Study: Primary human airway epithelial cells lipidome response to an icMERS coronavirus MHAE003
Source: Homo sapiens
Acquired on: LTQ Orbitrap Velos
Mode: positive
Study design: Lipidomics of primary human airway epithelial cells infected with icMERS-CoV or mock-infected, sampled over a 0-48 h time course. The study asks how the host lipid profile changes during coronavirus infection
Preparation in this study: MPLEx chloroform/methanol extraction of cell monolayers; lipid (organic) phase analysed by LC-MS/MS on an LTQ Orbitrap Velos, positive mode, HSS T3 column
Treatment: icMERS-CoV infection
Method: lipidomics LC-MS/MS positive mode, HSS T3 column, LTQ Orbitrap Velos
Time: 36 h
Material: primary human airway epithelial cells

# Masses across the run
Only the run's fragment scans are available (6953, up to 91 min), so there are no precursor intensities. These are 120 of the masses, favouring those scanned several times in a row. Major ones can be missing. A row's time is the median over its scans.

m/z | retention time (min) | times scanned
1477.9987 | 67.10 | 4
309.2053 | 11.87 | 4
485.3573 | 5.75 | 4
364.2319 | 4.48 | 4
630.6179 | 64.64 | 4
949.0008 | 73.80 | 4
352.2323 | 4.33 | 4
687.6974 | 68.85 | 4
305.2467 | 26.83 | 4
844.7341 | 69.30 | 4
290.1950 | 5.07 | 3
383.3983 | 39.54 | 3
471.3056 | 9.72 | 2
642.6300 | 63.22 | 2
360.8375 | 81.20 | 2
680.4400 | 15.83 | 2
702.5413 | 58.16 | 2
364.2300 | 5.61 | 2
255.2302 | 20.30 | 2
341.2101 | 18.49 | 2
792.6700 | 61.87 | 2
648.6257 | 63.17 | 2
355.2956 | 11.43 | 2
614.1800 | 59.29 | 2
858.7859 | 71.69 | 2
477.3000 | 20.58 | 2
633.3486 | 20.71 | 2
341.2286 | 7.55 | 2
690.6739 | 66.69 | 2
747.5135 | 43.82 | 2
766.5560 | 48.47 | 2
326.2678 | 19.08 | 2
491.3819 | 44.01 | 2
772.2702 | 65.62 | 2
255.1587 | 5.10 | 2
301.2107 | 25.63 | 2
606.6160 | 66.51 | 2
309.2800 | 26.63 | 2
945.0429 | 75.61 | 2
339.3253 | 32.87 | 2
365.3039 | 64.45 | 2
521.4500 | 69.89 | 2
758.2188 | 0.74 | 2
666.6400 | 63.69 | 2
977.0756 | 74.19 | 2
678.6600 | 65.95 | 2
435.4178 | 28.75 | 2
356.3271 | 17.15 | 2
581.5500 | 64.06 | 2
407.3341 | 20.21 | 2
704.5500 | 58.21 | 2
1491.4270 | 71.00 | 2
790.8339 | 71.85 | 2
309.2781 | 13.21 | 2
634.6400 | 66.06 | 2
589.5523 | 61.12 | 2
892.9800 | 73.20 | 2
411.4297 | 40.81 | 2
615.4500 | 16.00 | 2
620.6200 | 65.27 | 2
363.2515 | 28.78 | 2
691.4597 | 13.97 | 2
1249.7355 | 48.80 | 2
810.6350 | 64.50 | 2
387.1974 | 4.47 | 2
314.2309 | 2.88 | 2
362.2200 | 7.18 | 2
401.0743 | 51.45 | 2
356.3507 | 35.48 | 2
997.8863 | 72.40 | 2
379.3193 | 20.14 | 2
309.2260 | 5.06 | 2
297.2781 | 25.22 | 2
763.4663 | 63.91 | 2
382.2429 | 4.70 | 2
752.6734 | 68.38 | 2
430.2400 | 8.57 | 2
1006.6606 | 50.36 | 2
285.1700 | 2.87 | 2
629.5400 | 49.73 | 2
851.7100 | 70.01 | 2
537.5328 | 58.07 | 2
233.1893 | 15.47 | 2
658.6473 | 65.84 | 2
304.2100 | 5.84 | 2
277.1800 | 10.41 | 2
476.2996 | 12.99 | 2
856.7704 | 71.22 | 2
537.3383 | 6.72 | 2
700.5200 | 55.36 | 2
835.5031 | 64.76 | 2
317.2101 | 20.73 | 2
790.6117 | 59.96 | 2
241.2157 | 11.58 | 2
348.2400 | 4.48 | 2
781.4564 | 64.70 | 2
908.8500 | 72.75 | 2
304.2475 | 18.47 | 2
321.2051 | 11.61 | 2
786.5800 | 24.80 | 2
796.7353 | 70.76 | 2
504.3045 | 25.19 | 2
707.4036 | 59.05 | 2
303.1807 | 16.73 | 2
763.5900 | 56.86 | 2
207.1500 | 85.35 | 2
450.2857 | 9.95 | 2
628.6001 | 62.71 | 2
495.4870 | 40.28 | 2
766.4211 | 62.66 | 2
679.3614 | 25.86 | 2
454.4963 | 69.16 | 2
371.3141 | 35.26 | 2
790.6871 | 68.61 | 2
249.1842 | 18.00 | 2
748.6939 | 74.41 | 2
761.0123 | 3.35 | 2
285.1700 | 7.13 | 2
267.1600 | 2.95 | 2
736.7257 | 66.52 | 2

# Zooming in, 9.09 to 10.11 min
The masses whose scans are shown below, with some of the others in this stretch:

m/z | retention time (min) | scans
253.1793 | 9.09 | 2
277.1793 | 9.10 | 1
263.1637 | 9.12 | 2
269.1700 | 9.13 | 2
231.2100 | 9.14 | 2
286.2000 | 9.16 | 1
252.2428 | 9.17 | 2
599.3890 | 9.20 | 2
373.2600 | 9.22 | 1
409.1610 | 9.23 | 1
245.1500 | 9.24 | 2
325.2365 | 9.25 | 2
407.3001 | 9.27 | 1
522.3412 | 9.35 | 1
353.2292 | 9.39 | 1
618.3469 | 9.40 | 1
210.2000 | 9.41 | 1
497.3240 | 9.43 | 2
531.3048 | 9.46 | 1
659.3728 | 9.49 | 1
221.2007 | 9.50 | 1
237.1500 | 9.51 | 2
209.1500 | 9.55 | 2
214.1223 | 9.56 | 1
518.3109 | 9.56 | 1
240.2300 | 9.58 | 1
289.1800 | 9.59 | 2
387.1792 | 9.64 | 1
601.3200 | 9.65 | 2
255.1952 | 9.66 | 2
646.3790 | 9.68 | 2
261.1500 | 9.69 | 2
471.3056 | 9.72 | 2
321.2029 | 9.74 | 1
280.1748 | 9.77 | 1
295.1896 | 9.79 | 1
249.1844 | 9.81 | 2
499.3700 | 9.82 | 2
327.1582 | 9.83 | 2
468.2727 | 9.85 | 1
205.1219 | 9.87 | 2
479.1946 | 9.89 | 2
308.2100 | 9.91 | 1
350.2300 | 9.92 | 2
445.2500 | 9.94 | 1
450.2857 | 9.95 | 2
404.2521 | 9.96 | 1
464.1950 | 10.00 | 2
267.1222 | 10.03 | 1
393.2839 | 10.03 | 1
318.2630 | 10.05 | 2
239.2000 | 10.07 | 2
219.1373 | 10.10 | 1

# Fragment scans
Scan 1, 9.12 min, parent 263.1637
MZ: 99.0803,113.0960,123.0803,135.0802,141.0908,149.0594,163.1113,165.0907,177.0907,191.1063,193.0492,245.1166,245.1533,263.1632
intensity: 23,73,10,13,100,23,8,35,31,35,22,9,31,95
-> Ion C16H23O3+, likely [M+H]+ of C16H22O3; structure open. (p = 0.95).
Annotated peaks: 99.0803 = C6H11O+; 113.0960 = C7H13O+; 123.0803 = C8H11O+; 135.0802 = C9H11O+; 141.0908 = C8H13O2+; 149.0594 = C9H9O2+; 163.1113 = C11H15O+; 165.0907 = C10H13O2+ loss of C6H10O; 177.0907 = C11H13O2+ loss of C5H10O; 191.1063 = C12H15O2+ loss of C4H8O; 245.1533 = C16H21O2+ loss of H2O; 263.1632 = C16H23O3+ (precursor)

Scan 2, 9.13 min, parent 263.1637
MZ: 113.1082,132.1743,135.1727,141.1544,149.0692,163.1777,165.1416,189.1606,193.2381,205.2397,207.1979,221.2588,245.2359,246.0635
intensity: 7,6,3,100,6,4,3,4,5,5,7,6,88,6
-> Composition C16H23O3+; not identified further. This scan alone may not settle the call. Some main peaks are unassigned, so the spectrum may be mixed.

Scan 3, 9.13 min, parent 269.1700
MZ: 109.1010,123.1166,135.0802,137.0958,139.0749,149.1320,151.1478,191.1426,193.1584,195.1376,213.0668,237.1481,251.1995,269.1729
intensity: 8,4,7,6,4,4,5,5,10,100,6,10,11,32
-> Fragments with one fitting formula: 109.1010 C8H13+. Formula: undetermined. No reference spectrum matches.

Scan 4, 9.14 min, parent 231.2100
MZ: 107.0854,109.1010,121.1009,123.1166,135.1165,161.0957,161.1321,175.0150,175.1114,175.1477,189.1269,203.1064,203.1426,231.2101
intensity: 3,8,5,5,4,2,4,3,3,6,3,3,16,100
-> Best ion formula, uncertain: C17H27+. (p = 0.78).
Annotated peaks: 107.0854 = C8H11+; 109.1010 = C8H13+; 121.1009 = C9H13+; 123.1166 = C9H15+; 135.1165 = C10H15+ loss of C7H12; 161.1321 = C12H17+ loss of C5H10; 175.1477 = C13H19+ loss of C4H8; 231.2101 = C17H27+ (precursor)

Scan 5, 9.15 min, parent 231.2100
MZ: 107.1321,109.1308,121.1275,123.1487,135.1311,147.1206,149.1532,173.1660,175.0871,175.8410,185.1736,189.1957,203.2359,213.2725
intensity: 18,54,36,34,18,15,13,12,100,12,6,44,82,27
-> Best ion formula, uncertain: C17H27+. This scan alone may not settle the call. Some main peaks are unassigned, so the spectrum may be mixed.

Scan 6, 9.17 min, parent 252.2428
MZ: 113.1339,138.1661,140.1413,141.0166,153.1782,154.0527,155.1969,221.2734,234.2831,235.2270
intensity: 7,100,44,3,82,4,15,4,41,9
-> Composition C15H30N3+; not identified further. This scan alone may not settle the call. Some main peaks are unassigned, so the spectrum may be mixed.

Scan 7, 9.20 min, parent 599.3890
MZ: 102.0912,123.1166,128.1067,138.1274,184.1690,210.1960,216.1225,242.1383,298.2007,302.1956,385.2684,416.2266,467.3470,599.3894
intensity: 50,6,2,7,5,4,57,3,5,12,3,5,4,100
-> Fragments with one fitting formula: 138.1274 C9H16N+, 123.1166 C9H15+, 102.0912 C5H12NO+. Candidate ion formulas, none certain: C31H55N2O9+, score 0.21. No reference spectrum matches.

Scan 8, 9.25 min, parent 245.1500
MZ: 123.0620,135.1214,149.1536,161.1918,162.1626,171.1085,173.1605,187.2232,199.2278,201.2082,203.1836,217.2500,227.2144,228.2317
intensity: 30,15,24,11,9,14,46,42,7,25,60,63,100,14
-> Composition C14H22NaO2+; not identified further. This ion alone may not settle the call. Some main peaks are unassigned, so the spectrum may be mixed.

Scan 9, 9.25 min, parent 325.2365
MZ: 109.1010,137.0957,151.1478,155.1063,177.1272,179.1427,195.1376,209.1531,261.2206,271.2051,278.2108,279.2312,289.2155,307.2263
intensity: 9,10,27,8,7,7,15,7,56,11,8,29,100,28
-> Ion C19H33O4+, likely [M+H]+ of C19H32O4; structure open. (p = 0.92).
Annotated peaks: 109.1010 = C8H13+; 137.0957 = C9H13O+; 151.1478 = C11H19+; 155.1063 = C9H15O2+; 177.1272 = C12H17O+; 179.1427 = C12H19O+; 195.1376 = C12H19O2+; 209.1531 = C13H21O2+; 261.2206 = C18H29O+ loss of CH2O2 + H2O; 271.2051 = C19H27O+ loss of 3 H2O; 279.2312 = C18H31O2+ loss of CH2O2; 289.2155 = C19H29O2+ loss of 2 H2O; 307.2263 = C19H31O3+ loss of H2O

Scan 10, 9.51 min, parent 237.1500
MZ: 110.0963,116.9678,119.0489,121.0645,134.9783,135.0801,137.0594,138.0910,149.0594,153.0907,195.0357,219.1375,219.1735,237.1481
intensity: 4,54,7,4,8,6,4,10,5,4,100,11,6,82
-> Fragments with one fitting formula: 135.0801 C9H11O+. Formula: undetermined. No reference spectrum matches.

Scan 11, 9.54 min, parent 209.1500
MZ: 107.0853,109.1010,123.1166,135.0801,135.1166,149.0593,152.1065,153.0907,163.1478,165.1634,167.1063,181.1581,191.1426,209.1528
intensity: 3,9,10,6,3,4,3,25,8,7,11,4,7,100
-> Composition C13H21O2+; not identified further. (p = 0.92).
Annotated peaks: 107.0853 = C8H11+; 109.1010 = C8H13+; 123.1166 = C9H15+ loss of C4H6O2; 135.0801 = C9H11O+ loss of C4H10O; 135.1166 = C10H15+ loss of C3H6O2; 153.0907 = C9H13O2+ loss of C4H8; 163.1478 = C12H19+ loss of CH2O2; 165.1634 = C12H21+ loss of CO2; 167.1063 = C10H15O2+ loss of C3H6; 181.1581 = C12H21O+ loss of CO; 191.1426 = C13H19O+ loss of H2O; 209.1528 = C13H21O2+ (precursor)

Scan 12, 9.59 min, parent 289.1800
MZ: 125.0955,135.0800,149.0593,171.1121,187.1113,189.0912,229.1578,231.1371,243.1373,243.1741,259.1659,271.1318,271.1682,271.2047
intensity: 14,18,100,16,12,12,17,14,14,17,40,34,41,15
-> Mass differences fit CH2O2 to 243.1741. Fragments with one fitting formula: 135.0800 C9H11O+. Formula: undetermined. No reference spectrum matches.

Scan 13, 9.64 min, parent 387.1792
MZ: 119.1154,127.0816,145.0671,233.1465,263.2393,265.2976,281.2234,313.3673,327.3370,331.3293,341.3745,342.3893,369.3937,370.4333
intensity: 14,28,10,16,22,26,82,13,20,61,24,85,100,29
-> Best ion formula, uncertain: C22H27O6+. This scan alone may not settle the call. Some main peaks are unassigned, so the spectrum may be mixed.

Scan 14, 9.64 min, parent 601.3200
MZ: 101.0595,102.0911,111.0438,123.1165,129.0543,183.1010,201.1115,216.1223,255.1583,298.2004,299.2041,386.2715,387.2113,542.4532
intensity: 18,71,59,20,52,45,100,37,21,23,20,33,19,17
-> Likely (AA-BD)3 cyclic, O=C1CCCCC(=O)OCCCCOC(=O)CCCCC(=O)OCCCCOC(=O)CCCCC(=O)OCCCCO1 or a close isomer (C30H48O12, [M+H]+). (p = 0.77).
Annotated peaks: 101.0595 = C5H9O2+; 111.0438 = C6H7O2+; 123.1165 = C9H15+; 129.0543 = C6H9O3+; 183.1010 = C10H15O3+; 201.1115 = C10H17O4+; 255.1583 = C14H23O4+
Possible structures for C30H48O12 [M+H]+ (probability): (AA-BD)3 cyclic, O=C1CCCCC(=O)OCCCCOC(=O)CCCCC(=O)OCCCCOC(=O)CCCCC(=O)OCCCCO1 35%; not listed 65%

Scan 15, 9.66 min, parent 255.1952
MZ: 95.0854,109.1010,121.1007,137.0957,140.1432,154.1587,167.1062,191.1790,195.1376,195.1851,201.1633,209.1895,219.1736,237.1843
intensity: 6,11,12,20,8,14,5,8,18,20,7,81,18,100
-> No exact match. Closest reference: 3,4-Dimethyl-5-pentyl-2-furanpropanoic acid, CCCCCc1oc(CCC(=O)O)c(C)c1C ([M+H]+ 239.1642), shifted by +16.0313 (+CH4). Formula C15H26O3, [M+H]+. The scaffold is a hypothesis.
Annotated peaks: 95.0854 = C7H11+; 109.1010 = C8H13+; 121.1007 = C9H13+; 137.0957 = C9H13O+; 167.1062 = C10H15O2+ loss of C5H12O; 191.1790 = C14H23+ loss of CH2O2 + H2O; 209.1895 = C14H25O+ loss of CH2O2; 219.1736 = C15H23O+ loss of 2 H2O; 237.1843 = C15H25O2+ loss of H2O

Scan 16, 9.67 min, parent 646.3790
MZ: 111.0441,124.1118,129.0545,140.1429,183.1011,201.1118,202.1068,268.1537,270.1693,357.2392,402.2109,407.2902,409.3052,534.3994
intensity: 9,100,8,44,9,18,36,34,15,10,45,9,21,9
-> Fragments with one fitting formula: 140.1429 C9H18N+, 129.0545 C6H9O3+, 124.1118 C8H14N+, 111.0441 C6H7O2+. Formula: undetermined. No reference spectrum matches.

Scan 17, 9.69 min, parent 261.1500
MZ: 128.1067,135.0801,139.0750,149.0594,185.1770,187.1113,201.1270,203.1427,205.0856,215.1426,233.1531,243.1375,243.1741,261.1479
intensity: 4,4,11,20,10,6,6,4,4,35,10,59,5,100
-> Likely calcium adduct ion: CaC13H23N3+. (p = 0.59)

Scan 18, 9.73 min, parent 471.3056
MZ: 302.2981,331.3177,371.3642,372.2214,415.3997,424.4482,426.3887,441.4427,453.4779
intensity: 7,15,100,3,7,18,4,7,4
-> Best ion formula, uncertain: C24H43N2O7+. This scan alone may not settle the call. Some main peaks are unassigned, so the spectrum may be mixed.

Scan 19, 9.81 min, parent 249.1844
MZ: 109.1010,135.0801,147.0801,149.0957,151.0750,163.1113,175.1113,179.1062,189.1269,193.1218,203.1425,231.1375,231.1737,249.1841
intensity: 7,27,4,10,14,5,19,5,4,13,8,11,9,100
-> Composition C16H25O2+; not identified further. (p = 1.00).
Annotated peaks: 109.1010 = C8H13+; 135.0801 = C9H11O+; 147.0801 = C10H11O+; 149.0957 = C10H13O+; 151.0750 = C9H11O2+ loss of C7H14; 163.1113 = C11H15O+ loss of C5H10O; 175.1113 = C12H15O+ loss of C4H10O; 179.1062 = C11H15O2+ loss of C5H10; 189.1269 = C13H17O+ loss of C3H8O; 193.1218 = C12H17O2+ loss of C4H8; 203.1425 = C14H19O+ loss of C2H6O; 231.1737 = C16H23O+ loss of H2O; 249.1841 = C16H25O2+ (precursor)

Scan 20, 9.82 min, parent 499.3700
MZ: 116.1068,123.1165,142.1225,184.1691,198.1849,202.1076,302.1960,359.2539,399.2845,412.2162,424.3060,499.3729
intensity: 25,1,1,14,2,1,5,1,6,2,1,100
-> Ion C27H51N2O6+, likely [M+H]+ of C27H50N2O6; structure open. (p = 0.94).
Annotated peaks: 116.1068 = C6H14NO+; 142.1225 = C8H16NO+; 184.1691 = C11H22NO+; 198.1849 = C12H24NO+; 302.1960 = C15H28NO5+; 399.2845 = C21H39N2O5+; 499.3729 = C27H51N2O6+ (precursor)

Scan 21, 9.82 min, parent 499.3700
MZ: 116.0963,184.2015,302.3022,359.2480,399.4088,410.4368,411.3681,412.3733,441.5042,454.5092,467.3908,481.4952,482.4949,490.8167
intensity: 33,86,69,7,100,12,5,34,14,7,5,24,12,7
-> Composition C27H51N2O6+; not identified further. This scan alone may not settle the call. Some main peaks are unassigned, so the spectrum may be mixed.

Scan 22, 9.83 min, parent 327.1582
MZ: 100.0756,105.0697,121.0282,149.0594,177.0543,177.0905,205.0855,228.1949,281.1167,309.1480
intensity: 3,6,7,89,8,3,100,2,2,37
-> Composition C20H23O4+; not identified further. (p = 1.00). Class: Organooxygen compounds.
Annotated peaks: 105.0697 = C8H9+; 121.0282 = C7H5O2+; 149.0594 = C9H9O2+; 177.0543 = C10H9O3+; 205.0855 = C12H13O3+; 309.1480 = C20H21O3+ loss of H2O

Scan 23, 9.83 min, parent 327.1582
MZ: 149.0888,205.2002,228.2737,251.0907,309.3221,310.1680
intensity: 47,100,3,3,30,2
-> Composition C20H23O4+; not identified further. This scan alone may not settle the call. Some main peaks are unassigned, so the spectrum may be mixed.

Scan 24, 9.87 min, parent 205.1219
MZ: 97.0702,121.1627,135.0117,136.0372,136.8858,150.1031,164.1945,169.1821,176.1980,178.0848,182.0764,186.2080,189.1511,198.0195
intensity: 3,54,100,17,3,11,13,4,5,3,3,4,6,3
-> Composition C13H17O2+; not identified further. This scan alone may not settle the call. Some main peaks are unassigned, so the spectrum may be mixed.

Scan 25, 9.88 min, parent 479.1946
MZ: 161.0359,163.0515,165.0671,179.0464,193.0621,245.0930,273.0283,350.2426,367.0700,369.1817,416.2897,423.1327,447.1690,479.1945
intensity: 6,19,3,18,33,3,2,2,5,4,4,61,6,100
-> Best ion formula, uncertain: C21H37O8P2+. (p = 0.58).
Annotated peaks: 161.0359 = C6H10O3P+; 163.0515 = C6H12O3P+; 165.0671 = C6H14O3P+; 179.0464 = C6H12O4P+; 193.0621 = C7H14O4P+; 245.0930 = C11H18O4P+; 367.0700 = C13H21O8P2+; 369.1817 = C19H30O5P+; 423.1327 = C17H29O8P2+ loss of C4H8; 447.1690 = C20H33O7P2+ loss of CH4O; 479.1945 = C21H37O8P2+ (precursor)

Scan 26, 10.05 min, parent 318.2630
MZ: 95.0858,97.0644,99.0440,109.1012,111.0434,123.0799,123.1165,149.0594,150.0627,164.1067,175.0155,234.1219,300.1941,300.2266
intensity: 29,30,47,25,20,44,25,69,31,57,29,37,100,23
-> Fragments with one fitting formula: 109.1012 C8H13+, 99.0440 C5H7O2+, 97.0644 C6H9O+, 95.0858 C7H11+. Formula: undetermined. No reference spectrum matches.

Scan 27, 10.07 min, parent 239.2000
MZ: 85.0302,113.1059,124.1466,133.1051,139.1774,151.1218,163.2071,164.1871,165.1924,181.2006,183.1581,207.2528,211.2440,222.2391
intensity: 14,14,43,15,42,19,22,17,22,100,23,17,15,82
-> Best ion formula, uncertain: C15H27O2+. This scan alone may not settle the call. Some main peaks are unassigned, so the spectrum may be mixed.

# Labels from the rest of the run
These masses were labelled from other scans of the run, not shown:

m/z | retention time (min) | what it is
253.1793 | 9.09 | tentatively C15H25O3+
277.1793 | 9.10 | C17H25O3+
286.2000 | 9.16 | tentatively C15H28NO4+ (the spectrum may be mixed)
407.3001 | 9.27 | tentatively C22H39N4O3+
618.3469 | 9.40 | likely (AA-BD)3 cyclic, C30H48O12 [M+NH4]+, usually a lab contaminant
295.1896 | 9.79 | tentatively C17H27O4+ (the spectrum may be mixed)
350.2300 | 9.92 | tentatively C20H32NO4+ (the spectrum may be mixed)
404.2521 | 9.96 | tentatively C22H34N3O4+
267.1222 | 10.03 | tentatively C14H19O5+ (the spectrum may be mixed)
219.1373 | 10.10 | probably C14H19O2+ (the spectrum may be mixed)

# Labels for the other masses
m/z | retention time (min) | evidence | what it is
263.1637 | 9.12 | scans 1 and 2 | probably C16H22O3 [M+H]+
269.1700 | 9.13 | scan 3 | unassigned
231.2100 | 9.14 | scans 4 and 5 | tentatively C17H27+
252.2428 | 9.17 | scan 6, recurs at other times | probably C15H30N3+ (the spectrum may be mixed) (perhaps background, or a peak's tail)
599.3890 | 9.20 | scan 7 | unassigned
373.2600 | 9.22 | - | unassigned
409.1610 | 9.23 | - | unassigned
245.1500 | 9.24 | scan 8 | probably C14H22NaO2+ (the spectrum may be mixed)
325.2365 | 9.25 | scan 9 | probably C19H32O4 [M+H]+
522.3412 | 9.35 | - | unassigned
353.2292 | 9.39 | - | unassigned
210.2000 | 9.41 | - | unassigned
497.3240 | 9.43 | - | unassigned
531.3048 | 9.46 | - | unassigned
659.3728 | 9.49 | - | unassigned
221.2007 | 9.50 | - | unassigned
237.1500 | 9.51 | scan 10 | unassigned
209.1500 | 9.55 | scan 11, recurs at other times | C13H21O2+ (perhaps background, or a peak's tail)
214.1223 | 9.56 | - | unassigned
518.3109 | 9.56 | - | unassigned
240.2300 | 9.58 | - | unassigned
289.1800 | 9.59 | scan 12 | unassigned
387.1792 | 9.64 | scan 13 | tentatively C22H27O6+ (the spectrum may be mixed)
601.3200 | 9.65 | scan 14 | likely (AA-BD)3 cyclic or an isomer, C30H48O12 [M+H]+, usually a lab contaminant
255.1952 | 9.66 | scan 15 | probably C15H26O3 [M+H]+
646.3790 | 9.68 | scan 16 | unassigned
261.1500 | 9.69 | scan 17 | probably a calcium adduct ion
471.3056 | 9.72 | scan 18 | tentatively C24H43N2O7+ (the spectrum may be mixed)
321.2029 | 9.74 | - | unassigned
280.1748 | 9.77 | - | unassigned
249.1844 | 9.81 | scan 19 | C16H25O2+
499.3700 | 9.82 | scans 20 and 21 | probably C27H50N2O6 [M+H]+
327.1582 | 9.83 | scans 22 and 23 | C20H23O4+
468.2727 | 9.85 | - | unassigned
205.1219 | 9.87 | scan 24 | probably C13H17O2+ (the spectrum may be mixed)
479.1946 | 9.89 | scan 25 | tentatively C21H37O8P2+
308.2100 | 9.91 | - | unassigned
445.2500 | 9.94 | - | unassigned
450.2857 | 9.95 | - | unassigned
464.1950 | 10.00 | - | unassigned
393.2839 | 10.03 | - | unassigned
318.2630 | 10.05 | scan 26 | unassigned
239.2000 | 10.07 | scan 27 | tentatively C15H27O2+ (the spectrum may be mixed)